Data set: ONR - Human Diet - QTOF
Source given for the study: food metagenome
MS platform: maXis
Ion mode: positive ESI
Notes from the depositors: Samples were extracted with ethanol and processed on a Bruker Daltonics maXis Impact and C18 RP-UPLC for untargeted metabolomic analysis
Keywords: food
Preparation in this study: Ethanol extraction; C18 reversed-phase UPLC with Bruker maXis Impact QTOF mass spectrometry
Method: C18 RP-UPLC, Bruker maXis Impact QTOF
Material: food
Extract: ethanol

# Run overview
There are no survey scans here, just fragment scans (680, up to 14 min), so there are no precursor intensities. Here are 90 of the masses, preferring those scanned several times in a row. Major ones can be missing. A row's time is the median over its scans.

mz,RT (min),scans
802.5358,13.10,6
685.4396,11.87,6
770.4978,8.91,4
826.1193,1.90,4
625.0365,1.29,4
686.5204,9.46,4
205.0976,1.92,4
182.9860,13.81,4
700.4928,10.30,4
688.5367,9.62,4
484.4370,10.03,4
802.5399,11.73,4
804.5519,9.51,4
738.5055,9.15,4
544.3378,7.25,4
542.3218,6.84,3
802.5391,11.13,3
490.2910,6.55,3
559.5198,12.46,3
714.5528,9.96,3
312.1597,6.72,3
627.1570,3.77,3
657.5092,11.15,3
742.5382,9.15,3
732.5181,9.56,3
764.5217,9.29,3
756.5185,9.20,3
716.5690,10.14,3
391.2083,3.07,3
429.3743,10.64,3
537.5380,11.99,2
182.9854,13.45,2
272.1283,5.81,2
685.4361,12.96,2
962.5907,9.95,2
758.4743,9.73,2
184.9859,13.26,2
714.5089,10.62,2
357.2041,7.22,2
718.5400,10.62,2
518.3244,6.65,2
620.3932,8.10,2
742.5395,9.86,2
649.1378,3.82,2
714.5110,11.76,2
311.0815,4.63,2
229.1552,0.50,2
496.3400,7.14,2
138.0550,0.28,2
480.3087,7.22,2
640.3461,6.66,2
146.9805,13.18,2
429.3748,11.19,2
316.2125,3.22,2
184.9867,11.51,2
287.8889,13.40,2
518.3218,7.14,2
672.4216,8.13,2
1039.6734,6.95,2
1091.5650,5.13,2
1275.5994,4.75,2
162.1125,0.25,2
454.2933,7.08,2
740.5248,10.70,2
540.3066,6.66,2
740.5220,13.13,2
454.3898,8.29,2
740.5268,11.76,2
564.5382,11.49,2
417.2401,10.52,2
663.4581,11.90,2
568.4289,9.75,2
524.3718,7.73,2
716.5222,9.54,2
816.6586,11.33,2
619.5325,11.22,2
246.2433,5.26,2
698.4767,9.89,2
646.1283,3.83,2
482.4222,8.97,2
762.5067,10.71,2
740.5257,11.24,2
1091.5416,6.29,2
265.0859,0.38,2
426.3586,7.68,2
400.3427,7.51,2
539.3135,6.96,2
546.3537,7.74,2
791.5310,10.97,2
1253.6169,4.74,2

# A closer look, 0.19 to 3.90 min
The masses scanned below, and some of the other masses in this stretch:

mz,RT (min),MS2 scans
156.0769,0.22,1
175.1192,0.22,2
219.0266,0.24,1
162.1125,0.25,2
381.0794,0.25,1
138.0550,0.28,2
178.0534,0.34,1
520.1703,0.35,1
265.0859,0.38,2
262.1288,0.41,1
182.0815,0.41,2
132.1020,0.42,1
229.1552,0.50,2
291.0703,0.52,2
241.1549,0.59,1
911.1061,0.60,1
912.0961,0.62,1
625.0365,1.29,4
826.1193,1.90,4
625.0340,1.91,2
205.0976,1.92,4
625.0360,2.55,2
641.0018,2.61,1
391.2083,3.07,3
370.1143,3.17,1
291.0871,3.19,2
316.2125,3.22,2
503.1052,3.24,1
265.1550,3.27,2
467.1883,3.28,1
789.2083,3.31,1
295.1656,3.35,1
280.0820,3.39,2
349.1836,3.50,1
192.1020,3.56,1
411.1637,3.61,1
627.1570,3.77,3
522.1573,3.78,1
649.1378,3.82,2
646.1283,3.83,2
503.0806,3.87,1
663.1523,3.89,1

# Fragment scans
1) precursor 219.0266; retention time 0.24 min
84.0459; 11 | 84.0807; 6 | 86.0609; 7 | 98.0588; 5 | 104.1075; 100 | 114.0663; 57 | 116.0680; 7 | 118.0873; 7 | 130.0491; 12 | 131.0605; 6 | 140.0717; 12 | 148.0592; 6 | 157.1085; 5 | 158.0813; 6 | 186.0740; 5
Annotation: Best ion formula, uncertain: C9H8NaO5+. This ion alone may not settle the call. Much of the strong signal is not assigned to this ion.

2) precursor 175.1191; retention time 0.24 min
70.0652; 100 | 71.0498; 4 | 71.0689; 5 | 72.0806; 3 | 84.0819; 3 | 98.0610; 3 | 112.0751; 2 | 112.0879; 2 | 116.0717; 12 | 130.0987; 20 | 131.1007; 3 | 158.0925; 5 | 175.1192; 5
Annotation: [M+H]+ of C6H14N4O2, probably Arginine, NC(N)=NCCCC(N)C(=O)O. Confidence 0.85. Likely class: Carboxylic acids and derivatives.
Assigned peaks: 175.1192: C6H15N4O2+ (precursor); 158.0925: C6H12N3O2+ (NH3 lost); 130.0987: C5H12N3O+ (CH3NO lost); 116.0717: C5H10NO2+ (piece *CCCC(N)C(=O)O); 71.0498: C4H7O+; 70.0652: C4H8N+
Chance of each structure for C6H14N4O2 [M+H]+: Arginine, NC(N)=NCCCC(N)C(=O)O: 0.85; none of these: 0.15

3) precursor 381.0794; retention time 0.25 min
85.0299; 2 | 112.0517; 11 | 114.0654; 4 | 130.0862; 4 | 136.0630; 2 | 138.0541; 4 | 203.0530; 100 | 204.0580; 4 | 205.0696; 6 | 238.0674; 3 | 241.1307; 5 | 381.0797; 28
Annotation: Best ion formula, uncertain: C15H18NaO10+. This scan alone may not settle the call. Confidence 0.84.
Assigned peaks: 381.0797: C15H18NaO10+ (precursor); 203.0530: C6H12NaO6+

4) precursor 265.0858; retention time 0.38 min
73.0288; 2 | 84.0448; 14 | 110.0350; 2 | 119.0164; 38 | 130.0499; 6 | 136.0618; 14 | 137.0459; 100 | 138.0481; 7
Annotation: The ion is C9H17N2O5S+. This scan alone may not settle the call.

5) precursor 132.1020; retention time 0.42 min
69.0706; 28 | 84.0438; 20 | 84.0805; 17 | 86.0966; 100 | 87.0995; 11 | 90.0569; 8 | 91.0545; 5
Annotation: Tentatively Leucine, CC(C)CC(N)C(=O)O or a related isomer (C6H13NO2, [M+H]+). Confidence 0.63. Likely class: Carboxylic acids and derivatives.
Assigned peaks: 86.0966: C5H12N+ (CH2O2 lost); 84.0805: C5H10N+ (CH4O2 lost); 84.0438: C4H6NO+; 69.0706: C5H9+ (CH5NO2 lost)

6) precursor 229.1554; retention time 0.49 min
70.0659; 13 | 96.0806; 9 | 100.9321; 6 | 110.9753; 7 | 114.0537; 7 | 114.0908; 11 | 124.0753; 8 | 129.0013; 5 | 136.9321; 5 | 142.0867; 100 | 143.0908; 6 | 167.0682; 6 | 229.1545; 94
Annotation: Tentatively Tmap, CC(C(=O)N1CCCC1C(=O)[O-])[N+](C)(C)C (C11H21N2O3, [M]+). This scan alone may not settle the call. Confidence 0.64.
Assigned peaks: 229.1545: C11H21N2O3+ (precursor); 142.0867: C7H12NO2+ (C4H9NO lost); 124.0753: C7H10NO+; 114.0908: C6H12NO+; 96.0806: C6H10N+; 70.0659: C4H8N+
Chance of each structure for C11H20N2O3 [M]+: Tmap, CC(C(=O)N1CCCC1C(=O)[O-])[N+](C)(C)C: 0.64; none of these: 0.36

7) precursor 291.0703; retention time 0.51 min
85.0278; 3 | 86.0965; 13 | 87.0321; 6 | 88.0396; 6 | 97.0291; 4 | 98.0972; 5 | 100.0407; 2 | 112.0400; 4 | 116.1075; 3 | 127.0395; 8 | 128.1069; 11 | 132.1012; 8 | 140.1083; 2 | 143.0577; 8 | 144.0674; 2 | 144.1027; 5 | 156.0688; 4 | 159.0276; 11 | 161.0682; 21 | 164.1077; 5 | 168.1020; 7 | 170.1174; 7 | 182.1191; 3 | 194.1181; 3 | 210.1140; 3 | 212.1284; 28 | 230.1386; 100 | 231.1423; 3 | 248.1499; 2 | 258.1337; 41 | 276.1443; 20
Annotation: The ion is C10H12N4NaO5+. Much of the strong signal is not assigned to this ion.

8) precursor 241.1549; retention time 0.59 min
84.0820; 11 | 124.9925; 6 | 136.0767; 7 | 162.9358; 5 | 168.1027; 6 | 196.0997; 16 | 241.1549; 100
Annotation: Best ion formula, uncertain: C12H21N2O3+.

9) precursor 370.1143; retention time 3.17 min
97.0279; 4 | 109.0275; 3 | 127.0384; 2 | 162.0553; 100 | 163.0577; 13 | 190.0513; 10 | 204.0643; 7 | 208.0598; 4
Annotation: Ion C16H20NO9+, likely [M+H]+ of C16H19NO9; structure open. This scan alone may not settle the call. Confidence 0.87.
Assigned peaks: 162.0553: C9H8NO2+

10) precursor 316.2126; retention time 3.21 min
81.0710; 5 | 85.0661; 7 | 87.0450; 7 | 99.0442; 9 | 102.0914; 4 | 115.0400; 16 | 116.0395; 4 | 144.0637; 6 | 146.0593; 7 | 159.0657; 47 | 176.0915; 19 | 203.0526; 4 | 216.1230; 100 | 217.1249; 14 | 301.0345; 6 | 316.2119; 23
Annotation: Tentatively COC(=O)CCC(=O)OCCN1C(C)(C)CC(O)CC1(C)C (C16H29NO5, [M+H]+). Confidence 0.63.
Assigned peaks: 316.2119: C16H30NO5+ (precursor); 216.1230: C10H18NO4+; 176.0915: C7H14NO4+; 159.0657: C7H11O4+; 115.0400: C5H7O3+; 102.0914: C5H12NO+; 99.0442: C5H7O2+; 87.0450: C4H7O2+; 81.0710: C6H9+
Chance of each structure for C16H29NO5 [M+H]+: COC(=O)CCC(=O)OCCN1C(C)(C)CC(O)CC1(C)C: 0.63; C=C(CC(=O)OC)OOCCN1C(C)(C)CC(O)CC1(C)C: 0.06; COC(=O)CCC(=O)OCCN1C(C)(C)CCC(O)C1(C)C: 0.03; none of these: 0.28

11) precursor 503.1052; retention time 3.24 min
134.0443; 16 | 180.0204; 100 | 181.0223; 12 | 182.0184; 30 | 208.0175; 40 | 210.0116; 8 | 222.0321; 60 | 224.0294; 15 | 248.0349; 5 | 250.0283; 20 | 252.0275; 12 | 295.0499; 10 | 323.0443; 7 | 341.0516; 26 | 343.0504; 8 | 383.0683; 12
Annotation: Best ion formula, uncertain: C20H24ClN2O11+. Confidence 0.59.
Assigned peaks: 341.0516: C14H13O10+; 323.0443: C14H12ClN2O5+; 252.0275: C8H11ClNO6+; 222.0321: C11H9ClNO2+; 134.0443: C4H8NO4+

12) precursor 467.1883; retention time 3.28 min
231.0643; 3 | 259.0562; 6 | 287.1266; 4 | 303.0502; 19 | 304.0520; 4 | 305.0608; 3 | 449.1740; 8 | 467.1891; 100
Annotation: Best ion formula, uncertain: C21H32NaO10+. This scan alone may not settle the call.

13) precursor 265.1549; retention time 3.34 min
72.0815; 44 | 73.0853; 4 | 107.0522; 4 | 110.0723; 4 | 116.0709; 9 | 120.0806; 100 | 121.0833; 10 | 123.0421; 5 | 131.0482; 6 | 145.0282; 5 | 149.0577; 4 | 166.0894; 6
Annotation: Ion C14H21N2O3+, likely [M+H]+ of C14H20N2O3; structure open. Confidence 0.98.
Assigned peaks: 145.0282: C9H5O2+; 120.0806: C8H10N+; 116.0709: C5H10NO2+; 72.0815: C4H10N+
Chance of each structure for C14H20N2O3 [M+H]+: Valylphenylalanine, CC(C)C(N)C(=O)NC(Cc1ccccc1)C(=O)O: 0.10; none of these: 0.90

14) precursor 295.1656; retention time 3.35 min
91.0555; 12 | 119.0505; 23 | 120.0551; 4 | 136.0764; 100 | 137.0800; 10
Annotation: [M+H]+ of C15H22N2O4, probably Sinapoylputrescine, COc1cc(C=CC(=O)NCCCCN)cc(OC)c1O. This scan alone may not settle the call. Confidence 0.73.
Assigned peaks: 136.0764: C8H10NO+
Chance of each structure for C15H22N2O4 [M+H]+: Sinapoylputrescine, COc1cc(C=CC(=O)NCCCCN)cc(OC)c1O: 0.73; none of these: 0.27

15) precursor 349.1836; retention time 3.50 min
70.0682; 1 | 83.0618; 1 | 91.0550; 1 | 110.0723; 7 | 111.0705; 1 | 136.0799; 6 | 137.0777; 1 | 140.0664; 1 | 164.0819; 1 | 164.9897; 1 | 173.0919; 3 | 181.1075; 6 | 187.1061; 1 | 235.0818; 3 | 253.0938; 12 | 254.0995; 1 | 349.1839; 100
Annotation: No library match. Formula: undetermined. Low-mass fragments fit 173.0919 C7H13N2O3+, 91.0550 C7H7+.

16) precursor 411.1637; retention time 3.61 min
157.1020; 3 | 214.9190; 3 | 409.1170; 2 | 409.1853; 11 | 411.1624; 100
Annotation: The ion is C18H28NaO9+. This scan alone may not settle the call.

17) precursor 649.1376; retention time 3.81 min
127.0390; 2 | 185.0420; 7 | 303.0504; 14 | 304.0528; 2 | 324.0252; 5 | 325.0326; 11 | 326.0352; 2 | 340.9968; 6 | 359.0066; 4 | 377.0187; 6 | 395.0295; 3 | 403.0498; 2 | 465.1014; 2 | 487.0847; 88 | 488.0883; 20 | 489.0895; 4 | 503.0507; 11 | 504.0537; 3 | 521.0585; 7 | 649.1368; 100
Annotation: Tentatively q-Gal-glu, O=c1c(OC2OC(CO)C(O)C(O)C2O)c(-c2ccc(O)c(O)c2)oc2cc(OC3OC(CO)C(O)C(O)C3O)cc(O)c12 or a related isomer (C27H30O17, [M+Na]+). Confidence 0.52. Likely class: Flavonoids.
Assigned peaks: 649.1368: C27H30NaO17+ (precursor); 521.0585: C22H17O15+; 487.0847: C21H20NaO12+; 325.0326: C15H10NaO7+; 303.0504: C15H11O7+; 185.0420: C6H10NaO5+
Chance of each structure for C27H30O17 [M+Na]+: q-Gal-glu, O=c1c(OC2OC(CO)C(O)C(O)C2O)c(-c2ccc(O)c(O)c2)oc2cc(OC3OC(CO)C(O)C(O)C3O)cc(O)c12: 0.10; none of these: 0.90

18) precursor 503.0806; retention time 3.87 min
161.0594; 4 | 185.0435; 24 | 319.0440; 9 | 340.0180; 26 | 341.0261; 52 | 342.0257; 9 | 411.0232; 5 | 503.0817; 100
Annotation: The ion is C21H20NaO13+.

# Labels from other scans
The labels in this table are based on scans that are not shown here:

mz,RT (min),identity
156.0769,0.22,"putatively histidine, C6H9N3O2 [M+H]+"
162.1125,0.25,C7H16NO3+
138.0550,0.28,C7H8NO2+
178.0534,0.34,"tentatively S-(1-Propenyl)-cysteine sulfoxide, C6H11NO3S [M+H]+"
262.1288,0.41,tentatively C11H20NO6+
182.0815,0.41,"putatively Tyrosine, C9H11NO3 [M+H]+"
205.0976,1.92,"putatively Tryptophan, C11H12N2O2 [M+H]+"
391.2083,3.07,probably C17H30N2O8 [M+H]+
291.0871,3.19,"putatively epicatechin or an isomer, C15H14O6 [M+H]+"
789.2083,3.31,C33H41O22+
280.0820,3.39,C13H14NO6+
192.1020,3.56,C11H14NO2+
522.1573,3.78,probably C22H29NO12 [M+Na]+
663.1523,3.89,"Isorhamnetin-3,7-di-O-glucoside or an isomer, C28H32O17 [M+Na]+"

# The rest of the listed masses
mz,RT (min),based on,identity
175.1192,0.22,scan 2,"likely Arginine, C6H14N4O2 [M+H]+"
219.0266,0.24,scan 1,tentatively C9H8NaO5+ (the spectrum may be mixed)
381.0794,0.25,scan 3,tentatively C15H18NaO10+
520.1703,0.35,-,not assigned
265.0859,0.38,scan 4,probably C9H17N2O5S+
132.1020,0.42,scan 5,"tentatively Leucine or an isomer, C6H13NO2 [M+H]+"
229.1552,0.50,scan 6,"tentatively Tmap, C11H21N2O3 [M]+"
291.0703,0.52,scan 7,probably C10H12N4NaO5+ (the spectrum may be mixed)
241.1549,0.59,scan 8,tentatively C12H21N2O3+
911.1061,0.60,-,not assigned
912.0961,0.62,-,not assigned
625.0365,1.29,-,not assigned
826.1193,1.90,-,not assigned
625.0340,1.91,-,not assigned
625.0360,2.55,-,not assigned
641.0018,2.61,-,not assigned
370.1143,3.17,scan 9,probably C16H19NO9 [M+H]+
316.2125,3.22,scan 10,"tentatively COC(=O)CCC(=O)OCCN1C(C)(C)CC(O)CC1(C)C, C16H29NO5 [M+H]+, usually a lab contaminant"
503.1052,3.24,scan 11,tentatively C20H24ClN2O11+
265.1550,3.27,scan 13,probably C14H20N2O3 [M+H]+
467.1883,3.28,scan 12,tentatively C21H32NaO10+
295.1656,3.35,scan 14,"likely Sinapoylputrescine, C15H22N2O4 [M+H]+"
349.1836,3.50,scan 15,not assigned
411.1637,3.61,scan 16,probably C18H28NaO9+
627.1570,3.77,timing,probably [M+H]+ of the molecule that gives 649.1378 (tentatively q-Gal-glu or an isomer)
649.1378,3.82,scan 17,"tentatively q-Gal-glu or an isomer, C27H30O17 [M+Na]+"
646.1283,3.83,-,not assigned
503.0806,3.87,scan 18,probably C21H20NaO13+

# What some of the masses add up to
- At 3.82 min, 2 masses probably come from one molecule, tentatively q-Gal-glu or an isomer (C27H30O17): 649.1378 [M+Na]+ and 627.1570 [M+H]+.